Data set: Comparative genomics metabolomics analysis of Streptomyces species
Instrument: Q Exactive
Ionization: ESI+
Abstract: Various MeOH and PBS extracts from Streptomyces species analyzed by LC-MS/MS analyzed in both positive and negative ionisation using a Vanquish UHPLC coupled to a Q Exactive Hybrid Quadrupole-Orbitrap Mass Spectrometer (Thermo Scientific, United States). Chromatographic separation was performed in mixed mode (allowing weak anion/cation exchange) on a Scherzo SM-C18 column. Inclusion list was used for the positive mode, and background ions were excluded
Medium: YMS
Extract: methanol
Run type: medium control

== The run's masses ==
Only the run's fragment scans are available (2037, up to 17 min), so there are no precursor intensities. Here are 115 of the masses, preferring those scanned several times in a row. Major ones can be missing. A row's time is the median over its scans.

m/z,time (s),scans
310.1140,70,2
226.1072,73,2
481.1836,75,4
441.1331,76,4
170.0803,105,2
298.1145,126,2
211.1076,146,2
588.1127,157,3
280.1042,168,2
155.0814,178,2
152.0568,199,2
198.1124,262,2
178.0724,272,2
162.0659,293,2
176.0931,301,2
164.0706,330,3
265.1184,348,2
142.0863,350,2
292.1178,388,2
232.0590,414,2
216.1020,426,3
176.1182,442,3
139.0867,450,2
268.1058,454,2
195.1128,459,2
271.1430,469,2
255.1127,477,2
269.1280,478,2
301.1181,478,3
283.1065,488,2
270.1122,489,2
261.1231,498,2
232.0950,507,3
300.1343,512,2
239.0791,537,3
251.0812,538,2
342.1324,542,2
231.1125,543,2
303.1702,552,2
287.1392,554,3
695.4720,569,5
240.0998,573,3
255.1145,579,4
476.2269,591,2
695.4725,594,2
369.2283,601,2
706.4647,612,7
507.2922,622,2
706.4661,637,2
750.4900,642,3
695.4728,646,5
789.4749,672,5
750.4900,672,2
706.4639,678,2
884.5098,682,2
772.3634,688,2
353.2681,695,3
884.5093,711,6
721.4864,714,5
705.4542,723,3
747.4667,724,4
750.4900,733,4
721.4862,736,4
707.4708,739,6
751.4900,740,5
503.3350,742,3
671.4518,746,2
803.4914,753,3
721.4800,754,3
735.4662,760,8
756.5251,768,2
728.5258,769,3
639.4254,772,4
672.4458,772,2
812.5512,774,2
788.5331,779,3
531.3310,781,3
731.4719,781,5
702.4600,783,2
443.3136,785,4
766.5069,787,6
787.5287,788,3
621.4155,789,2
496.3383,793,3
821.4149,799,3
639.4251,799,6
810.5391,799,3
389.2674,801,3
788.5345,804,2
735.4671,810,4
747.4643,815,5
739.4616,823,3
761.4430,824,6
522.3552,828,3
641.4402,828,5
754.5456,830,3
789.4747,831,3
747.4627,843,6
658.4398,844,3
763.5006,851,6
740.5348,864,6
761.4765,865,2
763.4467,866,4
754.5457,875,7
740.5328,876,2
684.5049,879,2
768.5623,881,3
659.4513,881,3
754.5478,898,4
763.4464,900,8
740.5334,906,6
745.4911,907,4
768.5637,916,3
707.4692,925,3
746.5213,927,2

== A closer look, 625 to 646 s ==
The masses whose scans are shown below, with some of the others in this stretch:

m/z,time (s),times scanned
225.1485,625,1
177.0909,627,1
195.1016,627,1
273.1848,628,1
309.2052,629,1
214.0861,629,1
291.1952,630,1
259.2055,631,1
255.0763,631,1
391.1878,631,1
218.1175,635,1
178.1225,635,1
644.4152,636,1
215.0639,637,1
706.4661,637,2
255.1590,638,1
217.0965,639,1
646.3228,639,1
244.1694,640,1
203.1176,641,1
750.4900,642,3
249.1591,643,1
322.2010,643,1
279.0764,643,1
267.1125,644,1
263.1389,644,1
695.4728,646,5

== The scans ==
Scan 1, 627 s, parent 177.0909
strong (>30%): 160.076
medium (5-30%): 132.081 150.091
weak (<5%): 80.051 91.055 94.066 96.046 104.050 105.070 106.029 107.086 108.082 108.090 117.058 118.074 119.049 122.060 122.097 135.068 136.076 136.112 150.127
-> Best ion formula, uncertain: C11H13O2+. Some main peaks are unassigned, so the spectrum may be mixed.

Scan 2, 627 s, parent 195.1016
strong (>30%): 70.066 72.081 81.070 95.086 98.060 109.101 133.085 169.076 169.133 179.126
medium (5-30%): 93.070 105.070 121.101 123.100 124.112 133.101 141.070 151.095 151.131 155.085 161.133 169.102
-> Mass differences fit 3 H2O to 141.070, C2H2O3 to 121.101, C3H2O3 to 109.101. By mass alone: 133.101 C10H13+, 121.101 C9H13+, 109.101 C8H13+, 105.070 C8H9+, 95.086 C7H11+, 93.070 C7H9+, 81.070 C6H9+, 72.081 C4H10N+. No formula scored well. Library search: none.

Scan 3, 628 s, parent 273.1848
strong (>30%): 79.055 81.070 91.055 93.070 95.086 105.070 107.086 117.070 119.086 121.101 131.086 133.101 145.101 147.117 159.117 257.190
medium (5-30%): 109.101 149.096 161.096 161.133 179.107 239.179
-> Ion formula C18H25O2+; adduct and structure open. Estimated probability 0.99.
Annotated peaks: 179.107: C11H15O2+ (loss of C7H10); 161.133: C12H17+; 161.096: C11H13O+; 159.117: C12H15+; 149.096: C10H13O+; 147.117: C11H15+; 145.101: C11H13+; 133.101: C10H13+; 131.086: C10H11+; 121.101: C9H13+; 119.086: C9H11+; 117.070: C9H9+; 109.101: C8H13+; 107.086: C8H11+; 105.070: C8H9+; 95.086: C7H11+; 93.070: C7H9+; 91.055: C7H7+; 81.070: C6H9+; 79.055: C6H7+

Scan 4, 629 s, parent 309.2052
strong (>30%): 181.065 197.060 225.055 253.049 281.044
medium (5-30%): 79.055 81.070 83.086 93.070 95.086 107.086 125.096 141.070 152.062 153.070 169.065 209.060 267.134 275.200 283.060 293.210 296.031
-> Ion formula C18H29O4+; adduct and structure open. A better scan would help confirm this. Some main peaks are unassigned, so the spectrum may be mixed.

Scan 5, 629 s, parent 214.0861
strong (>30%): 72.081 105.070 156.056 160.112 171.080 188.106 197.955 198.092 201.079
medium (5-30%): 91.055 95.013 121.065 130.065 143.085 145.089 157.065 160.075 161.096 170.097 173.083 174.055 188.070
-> Mass differences fit HNCO to 171.080, CO2 to 170.097. By mass alone: 173.083 C9H9N4+, 170.097 C12H12N+, 143.085 C11H11+, 130.065 C9H8N+, 121.065 C8H9O+, 105.070 C8H9+, 95.013 C5H3O2+, 91.055 C7H7+, 72.081 C4H10N+. Commonly read as 130.065 (indole methylene), 91.055 (benzyl or tropylium), though other structures fit. No formula scored well. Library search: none.

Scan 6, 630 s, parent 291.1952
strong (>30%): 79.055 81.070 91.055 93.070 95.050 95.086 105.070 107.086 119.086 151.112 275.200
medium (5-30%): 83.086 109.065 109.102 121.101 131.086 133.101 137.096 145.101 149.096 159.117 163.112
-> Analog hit: FA 18:2;O3 | [M+H-2H2O]+ | delta -2.0157 | -H2. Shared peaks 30, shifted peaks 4. Ion formula C18H27O3+. The scaffold is a hypothesis.
Annotated peaks: 163.112: C11H15O+; 159.117: C12H15+; 151.112: C10H15O+; 149.096: C10H13O+; 145.101: C11H13+; 137.096: C9H13O+; 133.101: C10H13+; 131.086: C10H11+; 121.101: C9H13+; 119.086: C9H11+; 109.102: C8H13+; 109.065: C7H9O+; 107.086: C8H11+; 105.070: C8H9+; 95.086: C7H11+; 95.050: C6H7O+; 93.070: C7H9+; 91.055: C7H7+; 83.086: C6H11+; 81.070: C6H9+; 79.055: C6H7+

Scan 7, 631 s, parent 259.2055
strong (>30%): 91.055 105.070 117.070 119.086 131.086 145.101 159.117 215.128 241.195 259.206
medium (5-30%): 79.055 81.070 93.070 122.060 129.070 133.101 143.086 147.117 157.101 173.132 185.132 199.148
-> Level 4: C18H27O+.
Annotated peaks: 259.206: C18H27O+ (precursor); 241.195: C18H25+ (loss of H2O); 199.148: C15H19+ (loss of C3H8O); 185.132: C14H17+ (loss of C4H10O); 173.132: C13H17+ (loss of C5H10O); 159.117: C12H15+; 157.101: C12H13+; 147.117: C11H15+; 145.101: C11H13+; 143.086: C11H11+; 133.101: C10H13+; 131.086: C10H11+; 129.070: C10H9+; 119.086: C9H11+; 117.070: C9H9+; 105.070: C8H9+; 93.070: C7H9+; 91.055: C7H7+; 81.070: C6H9+; 79.055: C6H7+

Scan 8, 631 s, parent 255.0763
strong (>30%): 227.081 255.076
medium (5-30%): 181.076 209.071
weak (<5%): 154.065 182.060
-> Ion formula C14H11N2O3+; adduct and structure open. Estimated probability 1.00.
Annotated peaks: 255.076: C14H11N2O3+ (precursor); 227.081: C13H11N2O2+ (loss of CO); 209.071: C13H9N2O+ (loss of CH2O2); 181.076: C12H9N2+ (loss of C2H2O3)

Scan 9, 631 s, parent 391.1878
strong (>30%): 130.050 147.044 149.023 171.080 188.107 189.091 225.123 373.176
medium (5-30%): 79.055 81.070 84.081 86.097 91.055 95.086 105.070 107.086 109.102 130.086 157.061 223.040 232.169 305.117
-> Reads as metal adduct ion. Estimated probability 0.53.

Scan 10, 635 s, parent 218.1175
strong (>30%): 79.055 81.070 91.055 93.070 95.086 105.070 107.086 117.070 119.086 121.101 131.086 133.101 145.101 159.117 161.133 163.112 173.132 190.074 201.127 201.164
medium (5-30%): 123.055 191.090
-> Ion formula C13H16NO2+; adduct and structure open. Estimated probability 1.00.
Annotated peaks: 163.112: C11H15O+ (loss of C2HNO); 159.117: C12H15+ (loss of CHNO2); 145.101: C11H13+ (loss of C2H3NO2); 133.101: C10H13+ (loss of C3H3NO2); 131.086: C10H11+ (loss of C3H5NO2); 121.101: C9H13+ (loss of C4H3NO2); 119.086: C9H11+ (loss of C4H5NO2); 117.070: C9H9+; 107.086: C8H11+; 105.070: C8H9+; 95.086: C7H11+; 93.070: C7H9+; 91.055: C7H7+; 81.070: C6H9+; 79.055: C6H7+
Candidates for C13H15NO2 [M+H]+, with the chance of each: Glutethimide, CCC1(c2ccccc2)CCC(=O)NC1=O: 0.12; something else: 0.88

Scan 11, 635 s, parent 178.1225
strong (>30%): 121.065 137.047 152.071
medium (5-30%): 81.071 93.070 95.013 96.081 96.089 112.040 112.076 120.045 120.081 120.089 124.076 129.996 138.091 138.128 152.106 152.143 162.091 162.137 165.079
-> Best ion formula, uncertain: C11H16NO+. Some main peaks are unassigned, so the spectrum may be mixed.

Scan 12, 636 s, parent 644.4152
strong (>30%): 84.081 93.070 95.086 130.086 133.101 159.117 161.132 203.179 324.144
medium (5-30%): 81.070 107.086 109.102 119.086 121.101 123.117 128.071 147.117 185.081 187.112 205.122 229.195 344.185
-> Ion formula C37H58NO8+; adduct and structure open. Estimated probability 0.98.
Annotated peaks: 344.185: C20H26NO4+; 324.144: C16H22NO6+; 229.195: C17H25+; 205.122: C13H17O2+; 203.179: C15H23+; 187.112: C13H15O+; 185.081: C9H13O4+; 161.132: C12H17+; 159.117: C12H15+; 147.117: C11H15+; 133.101: C10H13+; 130.086: C6H12NO2+; 128.071: C6H10NO2+; 123.117: C9H15+; 121.101: C9H13+; 119.086: C9H11+; 109.102: C8H13+; 107.086: C8H11+; 95.086: C7H11+; 93.070: C7H9+; 84.081: C5H10N+; 81.070: C6H9+

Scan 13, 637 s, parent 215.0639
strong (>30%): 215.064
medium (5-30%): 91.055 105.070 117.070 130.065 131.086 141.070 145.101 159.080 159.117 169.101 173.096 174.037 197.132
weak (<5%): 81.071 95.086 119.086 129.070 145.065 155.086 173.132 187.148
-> Best ion formula, uncertain: C12H11N2S+. This spectrum alone may not be enough to confirm it.

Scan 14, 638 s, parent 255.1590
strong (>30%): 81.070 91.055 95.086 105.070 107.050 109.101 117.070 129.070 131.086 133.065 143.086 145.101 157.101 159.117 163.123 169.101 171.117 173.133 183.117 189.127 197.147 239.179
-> C14H23O4+; most likely C14H22O4 as [M+H]+. No structure assigned. Estimated probability 0.89.
Annotated peaks: 189.127: C13H17O+; 183.117: C14H15+; 173.133: C13H17+; 171.117: C13H15+; 169.101: C13H13+; 159.117: C12H15+; 157.101: C12H13+; 145.101: C11H13+; 143.086: C11H11+; 133.065: C9H9O+; 131.086: C10H11+; 129.070: C10H9+; 117.070: C9H9+; 109.101: C8H13+; 107.050: C7H7O+; 105.070: C8H9+; 95.086: C7H11+; 91.055: C7H7+; 81.070: C6H9+

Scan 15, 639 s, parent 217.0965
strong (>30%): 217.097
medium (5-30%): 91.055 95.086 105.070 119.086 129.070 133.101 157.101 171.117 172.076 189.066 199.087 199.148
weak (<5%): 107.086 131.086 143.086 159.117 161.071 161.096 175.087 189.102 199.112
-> Mass differences fit H2O to 199.087, CO to 189.102, C2H4 to 189.066, CH3NO to 172.076. Candidate ion formulas, none certain: C12H13N2O2+ 0.71. Under C12H13N2O2+: peaks explained: 199.087 C12H11N2O+, 189.102 C11H13N2O+, 189.066 C10H9N2O2+, 175.087 C10H11N2O+, 172.076 C11H10NO+, 161.096 C11H13O+, 161.071 C9H9N2O+, 143.086 C11H11+, 133.101 C10H13+, 131.086 C10H11+, 129.070 C10H9+, 119.086 C9H11+, 107.086 C8H11+, 105.070 C8H9+, 91.055 C7H7+. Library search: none.

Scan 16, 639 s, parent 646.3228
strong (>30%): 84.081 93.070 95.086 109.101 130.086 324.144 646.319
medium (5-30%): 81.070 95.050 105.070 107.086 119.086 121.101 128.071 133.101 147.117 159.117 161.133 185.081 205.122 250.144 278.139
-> By mass alone: 161.133 C12H17+, 159.117 C12H15+, 147.117 C11H15+, 133.101 C10H13+, 130.086 C6H12NO2+, 128.071 C6H10NO2+, 121.101 C9H13+, 119.086 C9H11+, 109.101 C8H13+, 107.086 C8H11+, 105.070 C8H9+, 95.086 C7H11+, 95.050 C6H7O+, 93.070 C7H9+, 84.081 C5H10N+, 81.070 C6H9+. Commonly read as 84.081 (lysine or pipecolate immonium), though other structures fit. Candidate ion formulas, none certain: C34H48NO11+ 0.47. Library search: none.

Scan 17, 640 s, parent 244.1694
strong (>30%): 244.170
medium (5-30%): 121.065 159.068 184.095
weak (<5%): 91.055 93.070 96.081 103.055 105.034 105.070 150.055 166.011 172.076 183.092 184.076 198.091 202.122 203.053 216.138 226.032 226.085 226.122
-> Ion formula C16H22NO+; adduct and structure open. Estimated probability 0.91.
Annotated peaks: 244.170: C16H22NO+ (precursor); 216.138: C14H18NO+ (loss of C2H4); 202.122: C13H16NO+ (loss of C3H6); 172.076: C11H10NO+ (loss of C5H12); 159.068: C10H9NO+•; 121.065: C8H9O+; 105.070: C8H9+; 105.034: C7H5O+; 103.055: C8H7+; 96.081: C6H10N+; 93.070: C7H9+; 91.055: C7H7+

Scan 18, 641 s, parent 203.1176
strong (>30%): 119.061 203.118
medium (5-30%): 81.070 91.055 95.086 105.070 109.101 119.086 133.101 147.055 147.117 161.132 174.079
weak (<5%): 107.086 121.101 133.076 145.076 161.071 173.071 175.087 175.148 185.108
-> Ion formula C12H15N2O+; adduct and structure open. Estimated probability 0.93.
Annotated peaks: 203.118: C12H15N2O+ (precursor); 185.108: C12H13N2+ (loss of H2O); 175.087: C10H11N2O+ (loss of C2H4); 174.079: C10H10N2O+•; 173.071: C10H9N2O+ (loss of C2H6); 161.071: C9H9N2O+ (loss of C3H6); 147.117: C11H15+ (loss of CN2O); 147.055: C8H7N2O+ (loss of C4H8); 145.076: C9H9N2+ (loss of C3H6O); 133.101: C10H13+ (loss of C2H2N2O); 133.076: C8H9N2+ (loss of C4H6O); 121.101: C9H13+ (loss of C3H2N2O); 119.086: C9H11+ (loss of C3H4N2O); 119.061: C7H7N2+ (loss of C5H8O); 109.101: C8H13+ (loss of C4H2N2O); 107.086: C8H11+ (loss of C4H4N2O); 105.070: C8H9+ (loss of C4H6N2O); 95.086: C7H11+; 91.055: C7H7+; 81.070: C6H9+

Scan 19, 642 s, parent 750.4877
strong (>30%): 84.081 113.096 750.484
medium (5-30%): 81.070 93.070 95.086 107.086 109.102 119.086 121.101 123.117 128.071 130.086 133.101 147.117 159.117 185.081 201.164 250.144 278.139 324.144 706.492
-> By mass alone: 159.117 C12H15+, 147.117 C11H15+, 133.101 C10H13+, 130.086 C6H12NO2+, 128.071 C6H10NO2+, 123.117 C9H15+, 121.101 C9H13+, 119.086 C9H11+, 113.096 C7H13O+, 109.102 C8H13+, 107.086 C8H11+, 95.086 C7H11+, 93.070 C7H9+, 84.081 C5H10N+, 81.070 C6H9+. Commonly read as 84.081 (lysine or pipecolate immonium), though other structures fit. No formula scored well. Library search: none.

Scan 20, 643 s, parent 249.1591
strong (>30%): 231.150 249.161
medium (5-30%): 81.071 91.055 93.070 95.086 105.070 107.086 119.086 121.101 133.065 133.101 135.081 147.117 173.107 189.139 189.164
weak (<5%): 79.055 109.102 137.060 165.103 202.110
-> C14H21N2O2+ fits the precursor's mass; [M+H]+ of C14H20N2O2. Structure not assigned.
Annotated peaks: 249.161: C14H21N2O2+ (precursor); 231.150: C14H19N2O+ (loss of H2O); 202.110: C12H14N2O+•; 189.139: C12H17N2+ (loss of C2H4O2); 173.107: C11H13N2+ (loss of C3H8O2); 165.103: C9H13N2O+ (loss of C5H8O); 147.117: C11H15+; 137.060: C8H9O2+; 135.081: C9H11O+; 133.101: C10H13+; 133.065: C9H9O+; 121.101: C9H13+; 119.086: C9H11+; 109.102: C8H13+; 107.086: C8H11+; 105.070: C8H9+; 95.086: C7H11+; 93.070: C7H9+; 91.055: C7H7+; 81.071: C6H9+; 79.055: C6H7+

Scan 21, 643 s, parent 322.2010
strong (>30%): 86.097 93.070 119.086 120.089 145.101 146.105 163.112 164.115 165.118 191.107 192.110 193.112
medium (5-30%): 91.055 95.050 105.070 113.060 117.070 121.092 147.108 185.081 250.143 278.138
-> Ion formula C18H28NO4+; adduct and structure open. Estimated probability 0.93.
Annotated peaks: 250.143: C14H20NO3+ (loss of C4H8O); 191.107: C12H15O2+; 185.081: C9H13O4+; 163.112: C11H15O+; 145.101: C11H13+; 119.086: C9H11+; 117.070: C9H9+; 113.060: C6H9O2+; 105.070: C8H9+; 95.050: C6H7O+; 93.070: C7H9+; 91.055: C7H7+; 86.097: C5H12N+

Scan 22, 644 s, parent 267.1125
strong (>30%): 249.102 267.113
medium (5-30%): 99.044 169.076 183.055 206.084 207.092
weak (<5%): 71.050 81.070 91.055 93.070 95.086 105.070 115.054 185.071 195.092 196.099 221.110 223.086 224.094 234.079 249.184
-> C16H15N2O2+; most likely C16H14N2O2 as [M+H]+. No structure assigned. Estimated probability 0.85.
Annotated peaks: 267.113: C16H15N2O2+ (precursor); 249.102: C16H13N2O+ (loss of H2O); 207.092: C14H11N2+ (loss of C2H4O2); 206.084: C14H10N2+•; 195.092: C13H11N2+ (loss of C3H4O2); 185.071: C11H9N2O+ (loss of C5H6O); 183.055: C11H7N2O+ (loss of C5H8O); 169.076: C11H9N2+ (loss of C5H6O2); 115.054: C9H7+; 105.070: C8H9+; 99.044: C5H7O2+; 93.070: C7H9+; 81.070: C6H9+; 71.050: C4H7O+
Candidates for C16H14N2O2 [M+H]+, with the chance of each: CC(=O)CCC(=O)c1nccc2c1[nH]c1ccccc12 (in silico): 0.12; something else: 0.88

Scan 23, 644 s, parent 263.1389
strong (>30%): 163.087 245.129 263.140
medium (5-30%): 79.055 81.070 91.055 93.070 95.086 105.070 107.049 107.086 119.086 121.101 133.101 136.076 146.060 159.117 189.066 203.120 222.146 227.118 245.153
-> Ion formula C14H19N2O3+; adduct and structure open. Estimated probability 0.91.
Annotated peaks: 263.140: C14H19N2O3+ (precursor); 245.129: C14H17N2O2+ (loss of H2O); 227.118: C14H15N2O+ (loss of 2 H2O); 189.066: C10H9N2O2+ (loss of C4H10O); 163.087: C9H11N2O+; 159.117: C12H15+; 146.060: C9H8NO+; 136.076: C8H10NO+; 133.101: C10H13+; 121.101: C9H13+; 119.086: C9H11+; 107.086: C8H11+; 107.049: C7H7O+; 105.070: C8H9+; 95.086: C7H11+; 93.070: C7H9+; 91.055: C7H7+; 81.070: C6H9+; 79.055: C6H7+

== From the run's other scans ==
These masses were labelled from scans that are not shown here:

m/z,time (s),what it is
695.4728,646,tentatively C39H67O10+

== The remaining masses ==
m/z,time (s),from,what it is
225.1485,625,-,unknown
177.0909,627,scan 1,tentatively C11H13O2+ (the spectrum may be mixed)
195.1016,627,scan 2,unknown
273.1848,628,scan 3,C18H25O2+
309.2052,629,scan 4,probably C18H29O4+ (the spectrum may be mixed)
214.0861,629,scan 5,unknown
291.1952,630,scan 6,C18H27O3+
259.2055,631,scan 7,C18H27O+
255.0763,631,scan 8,C14H11N2O3+
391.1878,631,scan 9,probably a metal adduct ion
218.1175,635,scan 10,C13H16NO2+
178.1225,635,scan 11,tentatively C11H16NO+ (the spectrum may be mixed)
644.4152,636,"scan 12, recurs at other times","C37H58NO8+ (perhaps background, or a peak's tail)"
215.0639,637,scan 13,tentatively C12H11N2S+
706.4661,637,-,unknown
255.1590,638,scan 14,probably C14H22O4 [M+H]+
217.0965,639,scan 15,unknown
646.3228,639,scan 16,unknown
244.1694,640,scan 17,C16H22NO+
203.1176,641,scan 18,C12H15N2O+
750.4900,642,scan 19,unknown
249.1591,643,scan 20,probably C14H20N2O2 [M+H]+
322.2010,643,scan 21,C18H28NO4+
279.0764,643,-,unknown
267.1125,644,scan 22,probably C16H14N2O2 [M+H]+
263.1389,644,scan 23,C14H19N2O3+